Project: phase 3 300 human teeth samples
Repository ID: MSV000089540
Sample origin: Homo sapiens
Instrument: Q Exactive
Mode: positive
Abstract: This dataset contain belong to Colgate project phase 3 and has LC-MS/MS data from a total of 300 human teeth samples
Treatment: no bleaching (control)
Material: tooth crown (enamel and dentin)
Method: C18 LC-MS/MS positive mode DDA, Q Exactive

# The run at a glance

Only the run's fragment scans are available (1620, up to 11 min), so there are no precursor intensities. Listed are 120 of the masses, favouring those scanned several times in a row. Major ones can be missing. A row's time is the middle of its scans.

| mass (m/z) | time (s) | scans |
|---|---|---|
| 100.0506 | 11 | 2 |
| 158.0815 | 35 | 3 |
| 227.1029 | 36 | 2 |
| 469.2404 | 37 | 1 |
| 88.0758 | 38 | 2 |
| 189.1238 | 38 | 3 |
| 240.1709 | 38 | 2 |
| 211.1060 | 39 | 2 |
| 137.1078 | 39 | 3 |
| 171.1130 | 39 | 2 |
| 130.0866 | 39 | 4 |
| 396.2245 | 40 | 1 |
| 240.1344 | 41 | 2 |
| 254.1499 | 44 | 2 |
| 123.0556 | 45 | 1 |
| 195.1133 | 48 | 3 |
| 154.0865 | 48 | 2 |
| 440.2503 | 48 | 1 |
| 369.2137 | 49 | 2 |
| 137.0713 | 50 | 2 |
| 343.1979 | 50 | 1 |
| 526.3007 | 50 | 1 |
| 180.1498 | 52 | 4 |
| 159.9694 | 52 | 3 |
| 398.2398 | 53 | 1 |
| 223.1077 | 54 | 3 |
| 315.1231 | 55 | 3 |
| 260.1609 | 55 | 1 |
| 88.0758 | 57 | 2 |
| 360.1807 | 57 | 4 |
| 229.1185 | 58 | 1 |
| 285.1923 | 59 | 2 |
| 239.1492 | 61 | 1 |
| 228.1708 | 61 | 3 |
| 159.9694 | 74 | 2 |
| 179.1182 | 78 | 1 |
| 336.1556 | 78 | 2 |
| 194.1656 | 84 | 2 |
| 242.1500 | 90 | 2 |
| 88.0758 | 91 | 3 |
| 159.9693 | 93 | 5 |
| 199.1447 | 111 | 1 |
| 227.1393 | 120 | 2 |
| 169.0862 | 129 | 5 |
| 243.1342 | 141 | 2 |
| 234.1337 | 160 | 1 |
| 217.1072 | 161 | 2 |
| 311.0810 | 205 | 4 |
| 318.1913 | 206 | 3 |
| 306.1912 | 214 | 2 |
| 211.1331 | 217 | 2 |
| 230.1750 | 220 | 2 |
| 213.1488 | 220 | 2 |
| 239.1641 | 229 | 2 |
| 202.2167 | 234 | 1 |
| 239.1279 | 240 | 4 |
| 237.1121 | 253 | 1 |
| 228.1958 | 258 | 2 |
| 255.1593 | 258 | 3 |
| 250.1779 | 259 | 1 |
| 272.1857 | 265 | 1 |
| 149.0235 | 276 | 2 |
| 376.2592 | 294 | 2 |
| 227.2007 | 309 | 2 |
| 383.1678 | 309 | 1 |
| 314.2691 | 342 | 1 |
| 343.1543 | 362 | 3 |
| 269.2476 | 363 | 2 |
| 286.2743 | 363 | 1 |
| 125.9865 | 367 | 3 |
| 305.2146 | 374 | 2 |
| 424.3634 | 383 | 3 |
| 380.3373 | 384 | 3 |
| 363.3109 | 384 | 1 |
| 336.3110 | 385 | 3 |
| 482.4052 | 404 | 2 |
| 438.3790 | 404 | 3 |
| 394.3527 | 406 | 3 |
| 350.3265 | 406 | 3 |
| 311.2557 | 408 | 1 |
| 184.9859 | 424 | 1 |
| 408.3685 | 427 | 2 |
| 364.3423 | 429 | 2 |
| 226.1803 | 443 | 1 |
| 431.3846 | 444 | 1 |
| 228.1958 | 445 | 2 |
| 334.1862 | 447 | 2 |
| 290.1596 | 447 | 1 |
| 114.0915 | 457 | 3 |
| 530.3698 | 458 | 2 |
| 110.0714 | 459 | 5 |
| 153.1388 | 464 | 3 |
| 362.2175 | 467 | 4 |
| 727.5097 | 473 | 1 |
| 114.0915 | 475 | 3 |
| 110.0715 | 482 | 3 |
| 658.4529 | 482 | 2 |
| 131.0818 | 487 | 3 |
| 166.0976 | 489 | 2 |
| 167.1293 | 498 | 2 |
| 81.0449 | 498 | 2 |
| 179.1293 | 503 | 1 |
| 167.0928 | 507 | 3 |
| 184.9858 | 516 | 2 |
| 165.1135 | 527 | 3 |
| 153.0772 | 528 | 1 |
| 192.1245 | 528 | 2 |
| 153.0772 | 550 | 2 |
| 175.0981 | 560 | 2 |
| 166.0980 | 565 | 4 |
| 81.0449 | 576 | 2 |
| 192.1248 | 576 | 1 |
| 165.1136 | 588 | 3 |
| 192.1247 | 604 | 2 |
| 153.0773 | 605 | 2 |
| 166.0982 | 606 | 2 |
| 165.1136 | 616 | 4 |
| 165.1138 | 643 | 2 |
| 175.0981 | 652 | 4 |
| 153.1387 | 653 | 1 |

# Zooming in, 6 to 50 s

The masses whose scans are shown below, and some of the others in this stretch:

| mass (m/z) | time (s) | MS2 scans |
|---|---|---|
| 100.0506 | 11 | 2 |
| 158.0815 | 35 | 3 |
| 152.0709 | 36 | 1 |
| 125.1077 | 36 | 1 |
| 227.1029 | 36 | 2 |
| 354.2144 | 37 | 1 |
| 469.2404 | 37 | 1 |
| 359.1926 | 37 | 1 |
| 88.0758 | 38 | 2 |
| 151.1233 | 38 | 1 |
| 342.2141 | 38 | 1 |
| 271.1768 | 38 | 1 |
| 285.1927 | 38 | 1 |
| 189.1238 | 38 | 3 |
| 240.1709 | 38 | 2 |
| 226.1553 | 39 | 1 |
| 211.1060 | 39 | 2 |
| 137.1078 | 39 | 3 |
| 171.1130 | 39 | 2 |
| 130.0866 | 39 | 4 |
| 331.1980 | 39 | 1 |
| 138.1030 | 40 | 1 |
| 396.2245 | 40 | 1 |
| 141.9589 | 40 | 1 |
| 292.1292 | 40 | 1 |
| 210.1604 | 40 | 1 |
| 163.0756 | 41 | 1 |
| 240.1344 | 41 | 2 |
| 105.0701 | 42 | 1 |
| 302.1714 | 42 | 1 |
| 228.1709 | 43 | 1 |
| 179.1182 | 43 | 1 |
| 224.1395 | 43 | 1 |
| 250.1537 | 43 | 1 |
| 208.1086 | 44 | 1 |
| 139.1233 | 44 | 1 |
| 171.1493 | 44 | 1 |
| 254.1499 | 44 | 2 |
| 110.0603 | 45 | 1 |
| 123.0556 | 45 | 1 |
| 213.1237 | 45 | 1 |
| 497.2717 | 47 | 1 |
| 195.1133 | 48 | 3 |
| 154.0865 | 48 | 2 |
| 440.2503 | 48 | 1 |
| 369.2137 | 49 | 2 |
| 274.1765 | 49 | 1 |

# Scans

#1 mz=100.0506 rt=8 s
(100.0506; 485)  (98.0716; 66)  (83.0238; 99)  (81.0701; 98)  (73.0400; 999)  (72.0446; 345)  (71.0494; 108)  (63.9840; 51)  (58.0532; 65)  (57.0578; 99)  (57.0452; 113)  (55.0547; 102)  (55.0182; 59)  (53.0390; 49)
Likely formula C3H5N3O ([M+H]+, ion C3H6N3O+).
Fragment ions: 100.0506 C3H6N3O+ precursor | 83.0238 C3H3N2O+ (NH3 lost) | 73.0400 C2H5N2O+ (HCN lost) | 57.0452 C2H5N2+ (HNCO lost)

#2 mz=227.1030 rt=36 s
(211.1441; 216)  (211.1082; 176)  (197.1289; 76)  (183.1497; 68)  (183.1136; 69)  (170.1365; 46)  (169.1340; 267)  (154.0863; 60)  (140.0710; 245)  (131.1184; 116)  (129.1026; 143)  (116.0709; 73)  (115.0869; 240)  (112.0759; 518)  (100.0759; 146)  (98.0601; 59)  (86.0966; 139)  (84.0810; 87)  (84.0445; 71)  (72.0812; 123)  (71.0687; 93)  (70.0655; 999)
Likely formula C10H14N2O4 ([M+H]+, ion C10H15N2O4+). Likely class: Carboxylic acids and derivatives.
Fragment ions: 183.1136 C9H15N2O2+ (CO2 lost) | 154.0863 C8H12NO2+ (C2H3NO2 lost) | 140.0710 C7H10NO2+ (C3H5NO2 lost) | 129.1026 C6H13N2O+ (C4H2O3 lost) | 116.0709 C5H10NO2+ | 115.0869 C5H11N2O+ | 112.0759 C6H10NO+ | 100.0759 C5H10NO+ | 98.0601 C5H8NO+ | 86.0966 C5H12N+ | 84.0810 C5H10N+ | 84.0445 C4H6NO+ | 72.0812 C4H10N+ | 70.0655 C4H8N+

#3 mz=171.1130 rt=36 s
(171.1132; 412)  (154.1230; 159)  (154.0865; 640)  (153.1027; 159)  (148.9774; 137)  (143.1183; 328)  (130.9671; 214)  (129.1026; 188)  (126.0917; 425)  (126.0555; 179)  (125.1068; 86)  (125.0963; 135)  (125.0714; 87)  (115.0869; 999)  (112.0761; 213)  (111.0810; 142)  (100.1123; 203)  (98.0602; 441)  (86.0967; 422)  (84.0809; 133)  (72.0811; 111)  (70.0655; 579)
The ion is C8H15N2O2+.
Fragment ions: 171.1132 C8H15N2O2+ precursor | 154.0865 C8H12NO2+ (NH3 lost) | 153.1027 C8H13N2O+ (H2O lost) | 143.1183 C7H15N2O+ (CO lost) | 129.1026 C6H13N2O+ (C2H2O lost) | 126.0917 C7H12NO+ (CH3NO lost) | 126.0555 C6H8NO2+ (C2H7N lost) | 125.1068 C7H13N2+ (CH2O2 lost) | 125.0714 C6H9N2O+ (C2H6O lost) | 115.0869 C5H11N2O+ (C3H4O lost) | 112.0761 C6H10NO+ (C2H5NO lost) | 111.0810 C7H11O+ (CH4N2O lost) | 100.1123 C6H14N+ (C2HNO2 lost) | 98.0602 C5H8NO+ (C3H7NO lost) | 86.0967 C5H12N+ (C3H3NO2 lost) | 84.0809 C5H10N+ (C3H5NO2 lost) | 72.0811 C4H10N+ (C4H5NO2 lost) | 70.0655 C4H8N+

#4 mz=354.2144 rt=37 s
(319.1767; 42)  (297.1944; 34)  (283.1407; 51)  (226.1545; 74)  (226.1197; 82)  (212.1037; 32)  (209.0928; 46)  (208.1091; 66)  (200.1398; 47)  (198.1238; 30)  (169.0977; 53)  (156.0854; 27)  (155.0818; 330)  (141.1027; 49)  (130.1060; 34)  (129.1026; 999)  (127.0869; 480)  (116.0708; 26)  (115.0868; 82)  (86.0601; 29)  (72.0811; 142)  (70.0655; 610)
Likely formula C16H27N5O4 ([M+H]+, ion C16H28N5O4+).
Fragment ions: 319.1767 C16H23N4O3+ (H2O + NH3 lost) | 283.1407 C12H19N4O4+ (C4H9N lost) | 226.1197 C10H16N3O3+ | 209.0928 C10H13N2O3+ | 208.1091 C10H14N3O2+ | 200.1398 C9H18N3O2+ | 169.0977 C8H13N2O2+ | 155.0818 C7H11N2O2+ | 141.1027 C7H13N2O+ | 129.1026 C6H13N2O+ | 127.0869 C6H11N2O+ | 115.0868 C5H11N2O+ | 72.0811 C4H10N+ | 70.0655 C4H8N+
Chance of each structure for C16H27N5O4 [M+H]+: CC(NC(=O)C1CCCN1C(=O)CN)C(=O)NCC(=O)N1CCCC1 (in silico) (0.09) | CNC(=O)C1CCCN1C(=O)C(C)NC(=O)C1CCCN1C(=O)CN (in silico) (0.03) | not listed (0.88)

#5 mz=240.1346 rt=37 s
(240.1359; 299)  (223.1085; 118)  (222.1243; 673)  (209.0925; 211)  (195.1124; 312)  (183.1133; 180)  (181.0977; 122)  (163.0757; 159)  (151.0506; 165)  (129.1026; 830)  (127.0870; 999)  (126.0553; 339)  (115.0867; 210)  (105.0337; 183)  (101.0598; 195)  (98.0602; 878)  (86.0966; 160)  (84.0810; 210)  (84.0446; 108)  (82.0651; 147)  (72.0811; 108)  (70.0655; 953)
Likely formula C11H17N3O3 ([M+H]+, ion C11H18N3O3+).
Fragment ions: 240.1359 C11H18N3O3+ precursor | 223.1085 C11H15N2O3+ (NH3 lost) | 222.1243 C11H16N3O2+ (H2O lost) | 209.0925 C10H13N2O3+ (CH5N lost) | 195.1124 C10H15N2O2+ (CH3NO lost) | 183.1133 C9H15N2O2+ (C2H3NO lost) | 181.0977 C9H13N2O2+ (C2H5NO lost) | 163.0757 C10H11O2+ (CH7N3O lost) | 151.0506 C7H7N2O2+ (C4H11NO lost) | 129.1026 C6H13N2O+ | 127.0870 C6H11N2O+ | 126.0553 C6H8NO2+ | 115.0867 C5H11N2O+ | 105.0337 C7H5O+ | 101.0598 C5H9O2+ | 98.0602 C5H8NO+ | 86.0966 C5H12N+ | 84.0810 C5H10N+ | 84.0446 C4H6NO+ | 82.0651 C5H8N+ | 72.0811 C4H10N+ | 70.0655 C4H8N+

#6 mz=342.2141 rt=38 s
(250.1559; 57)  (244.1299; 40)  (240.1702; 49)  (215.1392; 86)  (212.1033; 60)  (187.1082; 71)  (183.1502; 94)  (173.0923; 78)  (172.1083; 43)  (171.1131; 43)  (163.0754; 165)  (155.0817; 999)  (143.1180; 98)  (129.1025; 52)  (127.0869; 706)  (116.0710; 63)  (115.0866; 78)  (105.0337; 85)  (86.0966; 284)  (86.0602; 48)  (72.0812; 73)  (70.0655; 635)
Likely formula C15H27N5O4 ([M+H]+, ion C15H28N5O4+).
Fragment ions: 250.1559 C13H20N3O2+ (C2H8N2O2 lost) | 244.1299 C10H18N3O4+ (C5H10N2 lost) | 240.1702 C12H22N3O2+ | 215.1392 C10H19N2O3+ | 212.1033 C9H14N3O3+ | 187.1082 C8H15N2O3+ | 183.1502 C10H19N2O+ | 173.0923 C7H13N2O3+ | 172.1083 C7H14N3O2+ | 171.1131 C8H15N2O2+ | 163.0754 C10H11O2+ | 155.0817 C7H11N2O2+ | 143.1180 C7H15N2O+ | 129.1025 C6H13N2O+ | 127.0869 C6H11N2O+ | 116.0710 C5H10NO2+ | 115.0866 C5H11N2O+ | 105.0337 C7H5O+ | 86.0966 C5H12N+ | 86.0602 C4H8NO+ | 72.0812 C4H10N+ | 70.0655 C4H8N+

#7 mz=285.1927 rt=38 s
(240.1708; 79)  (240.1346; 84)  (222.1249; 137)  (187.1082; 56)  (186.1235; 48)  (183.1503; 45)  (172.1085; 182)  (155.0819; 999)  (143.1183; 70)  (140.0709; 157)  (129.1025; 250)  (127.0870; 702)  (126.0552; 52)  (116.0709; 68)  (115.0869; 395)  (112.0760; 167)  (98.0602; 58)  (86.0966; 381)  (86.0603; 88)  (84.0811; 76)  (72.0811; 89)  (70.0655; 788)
Likely formula C13H24N4O3 ([M+H]+, ion C13H25N4O3+).
Fragment ions: 240.1708 C12H22N3O2+ (CH3NO lost) | 240.1346 C11H18N3O3+ (C2H7N lost) | 222.1249 C11H16N3O2+ | 187.1082 C8H15N2O3+ (C5H10N2 lost) | 186.1235 C8H16N3O2+ (C5H9NO lost) | 183.1503 C10H19N2O+ | 172.1085 C7H14N3O2+ | 155.0819 C7H11N2O2+ | 143.1183 C7H15N2O+ | 140.0709 C7H10NO2+ | 129.1025 C6H13N2O+ | 127.0870 C6H11N2O+ | 126.0552 C6H8NO2+ | 116.0709 C5H10NO2+ | 115.0869 C5H11N2O+ | 112.0760 C6H10NO+ | 98.0602 C5H8NO+ | 86.0966 C5H12N+ | 86.0603 C4H8NO+ | 84.0811 C5H10N+ | 72.0811 C4H10N+ | 70.0655 C4H8N+

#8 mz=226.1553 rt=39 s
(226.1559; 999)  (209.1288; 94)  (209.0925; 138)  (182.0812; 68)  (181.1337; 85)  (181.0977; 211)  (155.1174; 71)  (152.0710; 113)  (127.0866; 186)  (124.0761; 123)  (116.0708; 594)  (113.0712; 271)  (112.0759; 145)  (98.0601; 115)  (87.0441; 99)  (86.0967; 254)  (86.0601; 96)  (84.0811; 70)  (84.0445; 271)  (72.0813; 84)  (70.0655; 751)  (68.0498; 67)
Likely formula C11H19N3O2 ([M+H]+, ion C11H20N3O2+). A better scan would help confirm this.
Fragment ions: 226.1559 C11H20N3O2+ precursor | 209.1288 C11H17N2O2+ (NH3 lost) | 181.1337 C10H17N2O+ (CH3NO lost) | 181.0977 C9H13N2O2+ (C2H7N lost) | 155.1174 C8H15N2O+ (C3H5NO lost) | 152.0710 C8H10NO2+ (C3H10N2 lost) | 127.0866 C6H11N2O+ (C5H9NO lost) | 124.0761 C7H10NO+ | 116.0708 C5H10NO2+ | 113.0712 C5H9N2O+ | 112.0759 C6H10NO+ | 98.0601 C5H8NO+ | 87.0441 C4H7O2+ | 86.0967 C5H12N+ | 86.0601 C4H8NO+ | 84.0811 C5H10N+ | 84.0445 C4H6NO+ | 72.0813 C4H10N+ | 70.0655 C4H8N+ | 68.0498 C4H6N+

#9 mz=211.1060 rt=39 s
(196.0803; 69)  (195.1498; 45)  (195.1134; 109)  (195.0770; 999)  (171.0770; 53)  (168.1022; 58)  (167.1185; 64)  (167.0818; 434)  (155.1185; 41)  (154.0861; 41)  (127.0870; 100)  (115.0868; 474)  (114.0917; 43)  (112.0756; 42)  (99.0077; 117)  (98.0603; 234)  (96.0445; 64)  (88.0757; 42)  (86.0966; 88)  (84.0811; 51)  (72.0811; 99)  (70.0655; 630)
Low-mass fragments fit 167.0818 C8H11N2O2+, 127.0870 C6H11N2O+, 115.0868 C5H11N2O+, 99.0077 C4H3O3+, 98.0603 C5H8NO+, 96.0445 C5H6NO+, 86.0966 C5H12N+, 84.0811 C5H10N+, 72.0811 C4H10N+, 70.0655 C4H8N+. Often a marker: 70.0655 (proline immonium); isomers are possible.

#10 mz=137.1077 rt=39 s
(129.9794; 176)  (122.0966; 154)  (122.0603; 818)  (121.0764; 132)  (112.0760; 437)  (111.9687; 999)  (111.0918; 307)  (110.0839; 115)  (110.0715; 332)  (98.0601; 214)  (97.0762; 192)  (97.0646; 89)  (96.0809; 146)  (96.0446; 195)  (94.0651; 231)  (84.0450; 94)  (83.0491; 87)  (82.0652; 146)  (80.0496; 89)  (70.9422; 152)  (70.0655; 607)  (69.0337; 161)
Tentative composition C8H13N2+. Some main peaks are unassigned, so the spectrum may be mixed.

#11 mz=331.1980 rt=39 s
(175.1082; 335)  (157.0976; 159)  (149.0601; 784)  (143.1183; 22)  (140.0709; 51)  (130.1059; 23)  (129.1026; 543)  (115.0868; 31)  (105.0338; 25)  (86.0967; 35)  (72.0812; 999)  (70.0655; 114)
Tentative composition C14H27N4O5+.
Fragment ions: 175.1082 C7H15N2O3+ | 157.0976 C7H13N2O2+ | 149.0601 C9H9O2+ | 140.0709 C7H10NO2+ | 129.1026 C6H13N2O+ | 72.0812 C4H10N+ | 70.0655 C4H8N+

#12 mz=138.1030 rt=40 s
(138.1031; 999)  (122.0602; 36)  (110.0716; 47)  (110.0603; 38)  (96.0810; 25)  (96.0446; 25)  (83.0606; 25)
Tentative composition C7H12N3+.

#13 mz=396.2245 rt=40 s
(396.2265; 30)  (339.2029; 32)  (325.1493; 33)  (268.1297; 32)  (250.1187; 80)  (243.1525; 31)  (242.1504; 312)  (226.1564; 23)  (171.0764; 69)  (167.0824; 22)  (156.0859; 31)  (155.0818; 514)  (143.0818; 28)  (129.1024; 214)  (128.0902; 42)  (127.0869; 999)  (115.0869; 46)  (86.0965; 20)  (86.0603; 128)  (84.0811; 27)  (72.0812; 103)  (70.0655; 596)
Likely formula C18H29N5O5 ([M+H]+, ion C18H30N5O5+). Likely class: Carboxylic acids and derivatives.
Fragment ions: 396.2265 C18H30N5O5+ precursor | 250.1187 C12H16N3O3+ | 242.1504 C11H20N3O3+ | 171.0764 C7H11N2O3+ | 155.0818 C7H11N2O2+ | 129.1024 C6H13N2O+ | 127.0869 C6H11N2O+ | 115.0869 C5H11N2O+ | 86.0603 C4H8NO+ | 72.0812 C4H10N+ | 70.0655 C4H8N+
Chance of each structure for C18H29N5O5 [M+H]+: NCC(=O)N1CCCC1C(=O)N1CC(O)CC1C(=O)NCC(=O)N1CCCC1 (in silico) (0.15) | not listed (0.85)

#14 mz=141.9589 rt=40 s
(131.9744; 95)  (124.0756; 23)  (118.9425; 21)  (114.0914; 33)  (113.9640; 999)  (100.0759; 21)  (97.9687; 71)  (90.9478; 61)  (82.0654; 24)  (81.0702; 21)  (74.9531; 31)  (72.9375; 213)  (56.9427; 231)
Likely iron adduct ion: FeC3H4NO2+.

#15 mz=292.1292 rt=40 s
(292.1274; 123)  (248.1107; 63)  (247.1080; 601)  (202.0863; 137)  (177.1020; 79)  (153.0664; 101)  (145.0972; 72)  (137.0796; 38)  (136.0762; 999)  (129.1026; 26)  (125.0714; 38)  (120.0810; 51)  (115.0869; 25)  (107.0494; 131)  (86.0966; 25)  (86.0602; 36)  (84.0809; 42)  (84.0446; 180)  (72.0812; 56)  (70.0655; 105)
Tentative composition C14H18N3O4+.
Fragment ions: 292.1274 C14H18N3O4+ precursor | 247.1080 C13H15N2O3+ (CH3NO lost) | 202.0863 C12H12NO2+ (C2H6N2O2 lost) | 177.1020 C10H13N2O+ | 153.0664 C7H9N2O2+ | 145.0972 C6H13N2O2+ | 136.0762 C8H10NO+ | 120.0810 C8H10N+ | 107.0494 C7H7O+ | 84.0809 C5H10N+ | 84.0446 C4H6NO+ | 72.0812 C4H10N+ | 70.0655 C4H8N+

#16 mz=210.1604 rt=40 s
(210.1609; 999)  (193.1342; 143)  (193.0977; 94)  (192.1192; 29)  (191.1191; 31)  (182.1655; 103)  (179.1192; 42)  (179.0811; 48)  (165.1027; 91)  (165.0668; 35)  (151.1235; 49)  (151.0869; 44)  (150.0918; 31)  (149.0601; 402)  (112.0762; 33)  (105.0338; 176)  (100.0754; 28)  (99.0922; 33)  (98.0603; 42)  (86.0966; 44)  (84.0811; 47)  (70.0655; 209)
Tentative composition C11H20N3O+. A better scan would help confirm this.
Fragment ions: 210.1609 C11H20N3O+ precursor | 193.1342 C11H17N2O+ (NH3 lost) | 182.1655 C10H20N3+ (CO lost) | 179.1192 C10H15N2O+ (CH5N lost) | 165.1027 C9H13N2O+ (C2H7N lost) | 151.1235 C9H15N2+ (C2H5NO lost) | 151.0869 C8H11N2O+ (C3H9N lost) | 150.0918 C9H12NO+ (C2H8N2 lost) | 112.0762 C6H10NO+ (C5H10N2 lost) | 105.0338 C7H5O+ | 100.0754 C5H10NO+ | 99.0922 C5H11N2+ | 98.0603 C5H8NO+ | 86.0966 C5H12N+ | 84.0811 C5H10N+ | 70.0655 C4H8N+

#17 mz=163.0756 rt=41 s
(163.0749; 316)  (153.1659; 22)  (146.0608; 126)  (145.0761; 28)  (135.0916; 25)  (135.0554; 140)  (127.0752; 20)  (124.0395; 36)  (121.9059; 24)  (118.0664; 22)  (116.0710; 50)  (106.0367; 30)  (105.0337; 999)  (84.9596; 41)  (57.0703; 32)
The ion is C10H11O2+. May be an in-source fragment.
Fragment ions: 163.0749 C10H11O2+ precursor | 105.0337 C7H5O+ (C3H6O lost)

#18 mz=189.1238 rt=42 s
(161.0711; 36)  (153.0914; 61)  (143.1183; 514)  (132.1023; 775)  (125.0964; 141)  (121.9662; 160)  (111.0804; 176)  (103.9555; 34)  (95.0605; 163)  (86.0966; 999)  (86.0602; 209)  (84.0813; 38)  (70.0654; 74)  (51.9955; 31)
Likely formula C8H16N2O3 ([M+H]+, ion C8H17N2O3+).
Fragment ions: 143.1183 C7H15N2O+ (CH2O2 lost) | 132.1023 C6H14NO2+ (C2H3NO lost) | 111.0804 C7H11O+ (CH6N2O2 lost) | 95.0605 C5H7N2+ | 86.0966 C5H12N+ | 86.0602 C4H8NO+ | 70.0654 C4H8N+
Chance of each structure for C8H16N2O3 [M+H]+: Gly-Ile, CCC(C)C(NC(=O)CN)C(=O)O (0.15) | Gly-Leu, CC(C)CC(NC(=O)CN)C(=O)O (0.12) | not listed (0.73)

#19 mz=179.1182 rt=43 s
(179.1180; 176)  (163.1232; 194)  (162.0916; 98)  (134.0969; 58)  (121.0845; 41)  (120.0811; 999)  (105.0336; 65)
The ion is C10H15N2O+. May be an in-source fragment.
Fragment ions: 179.1180 C10H15N2O+ precursor | 162.0916 C10H12NO+ (NH3 lost) | 134.0969 C9H12N+ (CH3NO lost) | 120.0811 C8H10N+ (C2H5NO lost) | 105.0336 C7H5O+ (C3H10N2 lost)

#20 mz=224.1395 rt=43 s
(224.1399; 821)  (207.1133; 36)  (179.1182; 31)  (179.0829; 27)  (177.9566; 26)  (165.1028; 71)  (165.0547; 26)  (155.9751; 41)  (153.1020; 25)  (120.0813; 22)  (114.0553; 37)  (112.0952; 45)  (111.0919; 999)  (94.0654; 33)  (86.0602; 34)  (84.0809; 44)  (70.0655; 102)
The ion is C11H18N3O2+.
Fragment ions: 224.1399 C11H18N3O2+ precursor | 165.1028 C9H13N2O+ (C2H5NO lost) | 111.0919 C6H11N2+ | 84.0809 C5H10N+ | 70.0655 C4H8N+

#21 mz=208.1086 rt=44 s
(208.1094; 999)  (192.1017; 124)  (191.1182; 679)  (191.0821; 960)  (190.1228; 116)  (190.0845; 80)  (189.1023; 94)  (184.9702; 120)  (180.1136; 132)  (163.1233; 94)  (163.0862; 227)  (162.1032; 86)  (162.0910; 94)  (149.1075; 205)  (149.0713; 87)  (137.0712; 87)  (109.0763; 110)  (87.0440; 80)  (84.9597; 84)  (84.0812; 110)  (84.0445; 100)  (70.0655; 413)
The ion is C10H14N3O2+.
Fragment ions: 208.1094 C10H14N3O2+ precursor | 191.0821 C10H11N2O2+ (NH3 lost) | 180.1136 C9H14N3O+ (CO lost) | 163.0862 C9H11N2O+ (CH3NO lost) | 162.1032 C9H12N3+ (CH2O2 lost) | 149.1075 C9H13N2+ (CHNO2 lost) | 149.0713 C8H9N2O+ (C2H5NO lost) | 137.0712 C7H9N2O+ (C3H5NO lost) | 109.0763 C6H9N2+ (C4H5NO2 lost) | 87.0440 C4H7O2+ | 84.0812 C5H10N+ | 84.0445 C4H6NO+ | 70.0655 C4H8N+

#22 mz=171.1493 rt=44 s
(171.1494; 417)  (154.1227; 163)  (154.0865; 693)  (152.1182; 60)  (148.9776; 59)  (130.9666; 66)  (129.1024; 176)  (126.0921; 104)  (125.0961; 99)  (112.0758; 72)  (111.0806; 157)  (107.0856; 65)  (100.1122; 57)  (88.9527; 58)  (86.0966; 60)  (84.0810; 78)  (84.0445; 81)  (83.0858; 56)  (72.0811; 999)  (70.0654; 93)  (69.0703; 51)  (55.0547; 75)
Likely formula C9H18N2O ([M+H]+, ion C9H19N2O+).
Fragment ions: 171.1494 C9H19N2O+ precursor | 154.1227 C9H16NO+ (NH3 lost) | 129.1024 C6H13N2O+ (C3H6 lost) | 126.0921 C7H12NO+ (C2H7N lost) | 125.0961 C8H13O+ (CH6N2 lost) | 112.0758 C6H10NO+ (C3H9N lost) | 111.0806 C7H11O+ (C2H8N2 lost) | 107.0856 C8H11+ | 100.1122 C6H14N+ (C3H5NO lost) | 86.0966 C5H12N+ (C4H7NO lost) | 84.0810 C5H10N+ (C4H9NO lost) | 84.0445 C4H6NO+ (C5H13N lost) | 83.0858 C6H11+ (C3H8N2O lost) | 72.0811 C4H10N+ (C5H9NO lost) | 70.0654 C4H8N+ | 69.0703 C5H9+ | 55.0547 C4H7+
Chance of each structure for C9H18N2O [M+H]+: N-(4-aminobutyl)-3-methylbut-2-enamide, CC(C)=CC(=O)NCCCCN (0.26) | C=CCCC(=O)NCCCCN (in silico) (0.06) | not listed (0.68)

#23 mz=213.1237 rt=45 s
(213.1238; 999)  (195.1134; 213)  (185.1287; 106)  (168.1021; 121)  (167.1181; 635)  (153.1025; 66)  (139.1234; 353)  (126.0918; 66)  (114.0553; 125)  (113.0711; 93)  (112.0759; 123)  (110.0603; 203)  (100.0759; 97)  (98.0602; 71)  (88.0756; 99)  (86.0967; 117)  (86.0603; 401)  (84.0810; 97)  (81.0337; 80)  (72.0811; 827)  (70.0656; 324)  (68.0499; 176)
Likely formula C10H16N2O3 ([M+H]+, ion C10H17N2O3+). Likely class: Carboxylic acids and derivatives.
Fragment ions: 213.1238 C10H17N2O3+ precursor | 195.1134 C10H15N2O2+ (H2O lost) | 185.1287 C9H17N2O2+ (CO lost) | 168.1021 C9H14NO2+ (CH3NO lost) | 167.1181 C9H15N2O+ (CH2O2 lost) | 153.1025 C8H13N2O+ (C2H4O2 lost) | 139.1234 C8H15N2+ (C2H2O3 lost) | 126.0918 C7H12NO+ (C3H5NO2 lost) | 114.0553 C5H8NO2+ (C5H9NO lost) | 113.0711 C5H9N2O+ | 112.0759 C6H10NO+ | 110.0603 C6H8NO+ | 100.0759 C5H10NO+ | 98.0602 C5H8NO+ | 88.0756 C4H10NO+ | 86.0967 C5H12N+ | 86.0603 C4H8NO+ | 84.0810 C5H10N+ | 81.0337 C5H5O+ | 72.0811 C4H10N+ | 70.0656 C4H8N+ | 68.0499 C4H6N+

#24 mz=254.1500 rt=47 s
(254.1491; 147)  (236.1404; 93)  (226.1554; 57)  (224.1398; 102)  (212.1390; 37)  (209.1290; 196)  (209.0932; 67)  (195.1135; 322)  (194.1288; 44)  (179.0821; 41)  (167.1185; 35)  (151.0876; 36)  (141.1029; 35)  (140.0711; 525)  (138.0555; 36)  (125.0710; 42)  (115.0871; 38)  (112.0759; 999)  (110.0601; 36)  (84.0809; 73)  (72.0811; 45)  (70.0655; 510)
The ion is C12H20N3O3+.
Fragment ions: 254.1491 C12H20N3O3+ precursor | 236.1404 C12H18N3O2+ (H2O lost) | 226.1554 C11H20N3O2+ (CO lost) | 224.1398 C11H18N3O2+ (CH2O lost) | 209.1290 C11H17N2O2+ (CH3NO lost) | 209.0932 C10H13N2O3+ (C2H7N lost) | 195.1135 C10H15N2O2+ (C2H5NO lost) | 194.1288 C10H16N3O+ (C2H4O2 lost) | 179.0821 C9H11N2O2+ (C3H9NO lost) | 140.0711 C7H10NO2+ | 125.0710 C6H9N2O+ | 112.0759 C6H10NO+ | 84.0809 C5H10N+ | 72.0811 C4H10N+ | 70.0655 C4H8N+

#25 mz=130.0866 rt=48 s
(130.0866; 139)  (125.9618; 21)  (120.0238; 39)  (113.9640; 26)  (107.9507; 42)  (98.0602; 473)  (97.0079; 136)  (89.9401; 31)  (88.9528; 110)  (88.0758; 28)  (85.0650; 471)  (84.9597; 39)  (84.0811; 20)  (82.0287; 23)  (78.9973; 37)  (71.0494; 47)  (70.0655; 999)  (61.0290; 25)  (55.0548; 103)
The ion is C6H12NO2+.
Fragment ions: 130.0866 C6H12NO2+ precursor | 98.0602 C5H8NO+ (CH4O lost) | 85.0650 C5H9O+ (CH3NO lost) | 71.0494 C4H7O+ (C2H5NO lost) | 70.0655 C4H8N+ (C2H4O2 lost) | 55.0548 C4H7+ (C2H5NO2 lost)

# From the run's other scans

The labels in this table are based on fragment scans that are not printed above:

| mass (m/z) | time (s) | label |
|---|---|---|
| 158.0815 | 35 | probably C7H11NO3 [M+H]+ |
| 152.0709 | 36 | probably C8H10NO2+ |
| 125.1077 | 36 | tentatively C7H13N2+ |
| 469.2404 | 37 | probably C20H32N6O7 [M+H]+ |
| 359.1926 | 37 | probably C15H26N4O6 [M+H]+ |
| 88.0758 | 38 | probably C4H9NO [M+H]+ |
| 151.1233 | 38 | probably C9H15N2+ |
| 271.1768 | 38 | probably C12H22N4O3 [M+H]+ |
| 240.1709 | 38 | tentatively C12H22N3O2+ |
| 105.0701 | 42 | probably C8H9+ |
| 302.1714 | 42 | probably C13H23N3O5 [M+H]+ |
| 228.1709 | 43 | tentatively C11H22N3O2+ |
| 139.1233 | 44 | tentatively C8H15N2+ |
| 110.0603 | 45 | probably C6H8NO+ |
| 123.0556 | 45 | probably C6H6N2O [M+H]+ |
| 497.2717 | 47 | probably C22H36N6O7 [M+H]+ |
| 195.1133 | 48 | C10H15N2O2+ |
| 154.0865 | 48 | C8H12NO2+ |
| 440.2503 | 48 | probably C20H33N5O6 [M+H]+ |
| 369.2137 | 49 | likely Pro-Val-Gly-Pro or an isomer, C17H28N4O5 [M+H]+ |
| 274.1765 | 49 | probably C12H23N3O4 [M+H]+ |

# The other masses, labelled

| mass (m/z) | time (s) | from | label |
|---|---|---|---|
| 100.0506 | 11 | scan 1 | probably C3H5N3O [M+H]+ |
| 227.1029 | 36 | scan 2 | probably C10H14N2O4 [M+H]+ |
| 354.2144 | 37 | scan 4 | probably C16H27N5O4 [M+H]+ |
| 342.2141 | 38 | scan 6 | probably C15H27N5O4 [M+H]+ |
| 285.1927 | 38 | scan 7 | probably C13H24N4O3 [M+H]+ |
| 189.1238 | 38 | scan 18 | probably C8H16N2O3 [M+H]+ |
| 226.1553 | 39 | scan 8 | probably C11H19N3O2 [M+H]+ |
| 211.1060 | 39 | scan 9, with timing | probably [M+Na]+ of the molecule that gives 189.1238 (C8H16N2O3) |
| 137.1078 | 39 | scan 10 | tentatively C8H13N2+ (the spectrum may be mixed) |
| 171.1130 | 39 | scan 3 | C8H15N2O2+ |
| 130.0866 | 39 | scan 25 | C6H12NO2+ |
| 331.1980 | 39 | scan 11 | tentatively C14H27N4O5+ |
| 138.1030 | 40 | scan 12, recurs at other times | tentatively C7H12N3+ (perhaps background, or a peak's tail) |
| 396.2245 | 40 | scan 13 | probably C18H29N5O5 [M+H]+ |
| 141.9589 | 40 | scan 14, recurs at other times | probably an iron adduct ion (perhaps background, or a peak's tail) |
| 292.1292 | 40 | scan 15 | tentatively C14H18N3O4+ |
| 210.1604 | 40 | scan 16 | tentatively C11H20N3O+ |
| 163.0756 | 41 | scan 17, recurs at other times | C10H11O2+ (perhaps background, or a peak's tail) |
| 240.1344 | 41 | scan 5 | probably C11H17N3O3 [M+H]+ |
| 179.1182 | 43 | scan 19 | C10H15N2O+ |
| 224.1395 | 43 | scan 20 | C11H18N3O2+ |
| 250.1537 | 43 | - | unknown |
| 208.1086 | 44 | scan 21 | C10H14N3O2+ |
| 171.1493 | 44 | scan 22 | probably C9H18N2O [M+H]+ |
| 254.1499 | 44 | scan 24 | C12H20N3O3+ |
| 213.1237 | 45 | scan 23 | probably C10H16N2O3 [M+H]+ |

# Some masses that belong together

- At 38 s, 2 masses probably come from one molecule, C8H16N2O3: 189.1238 [M+H]+ and 211.1060 [M+Na]+.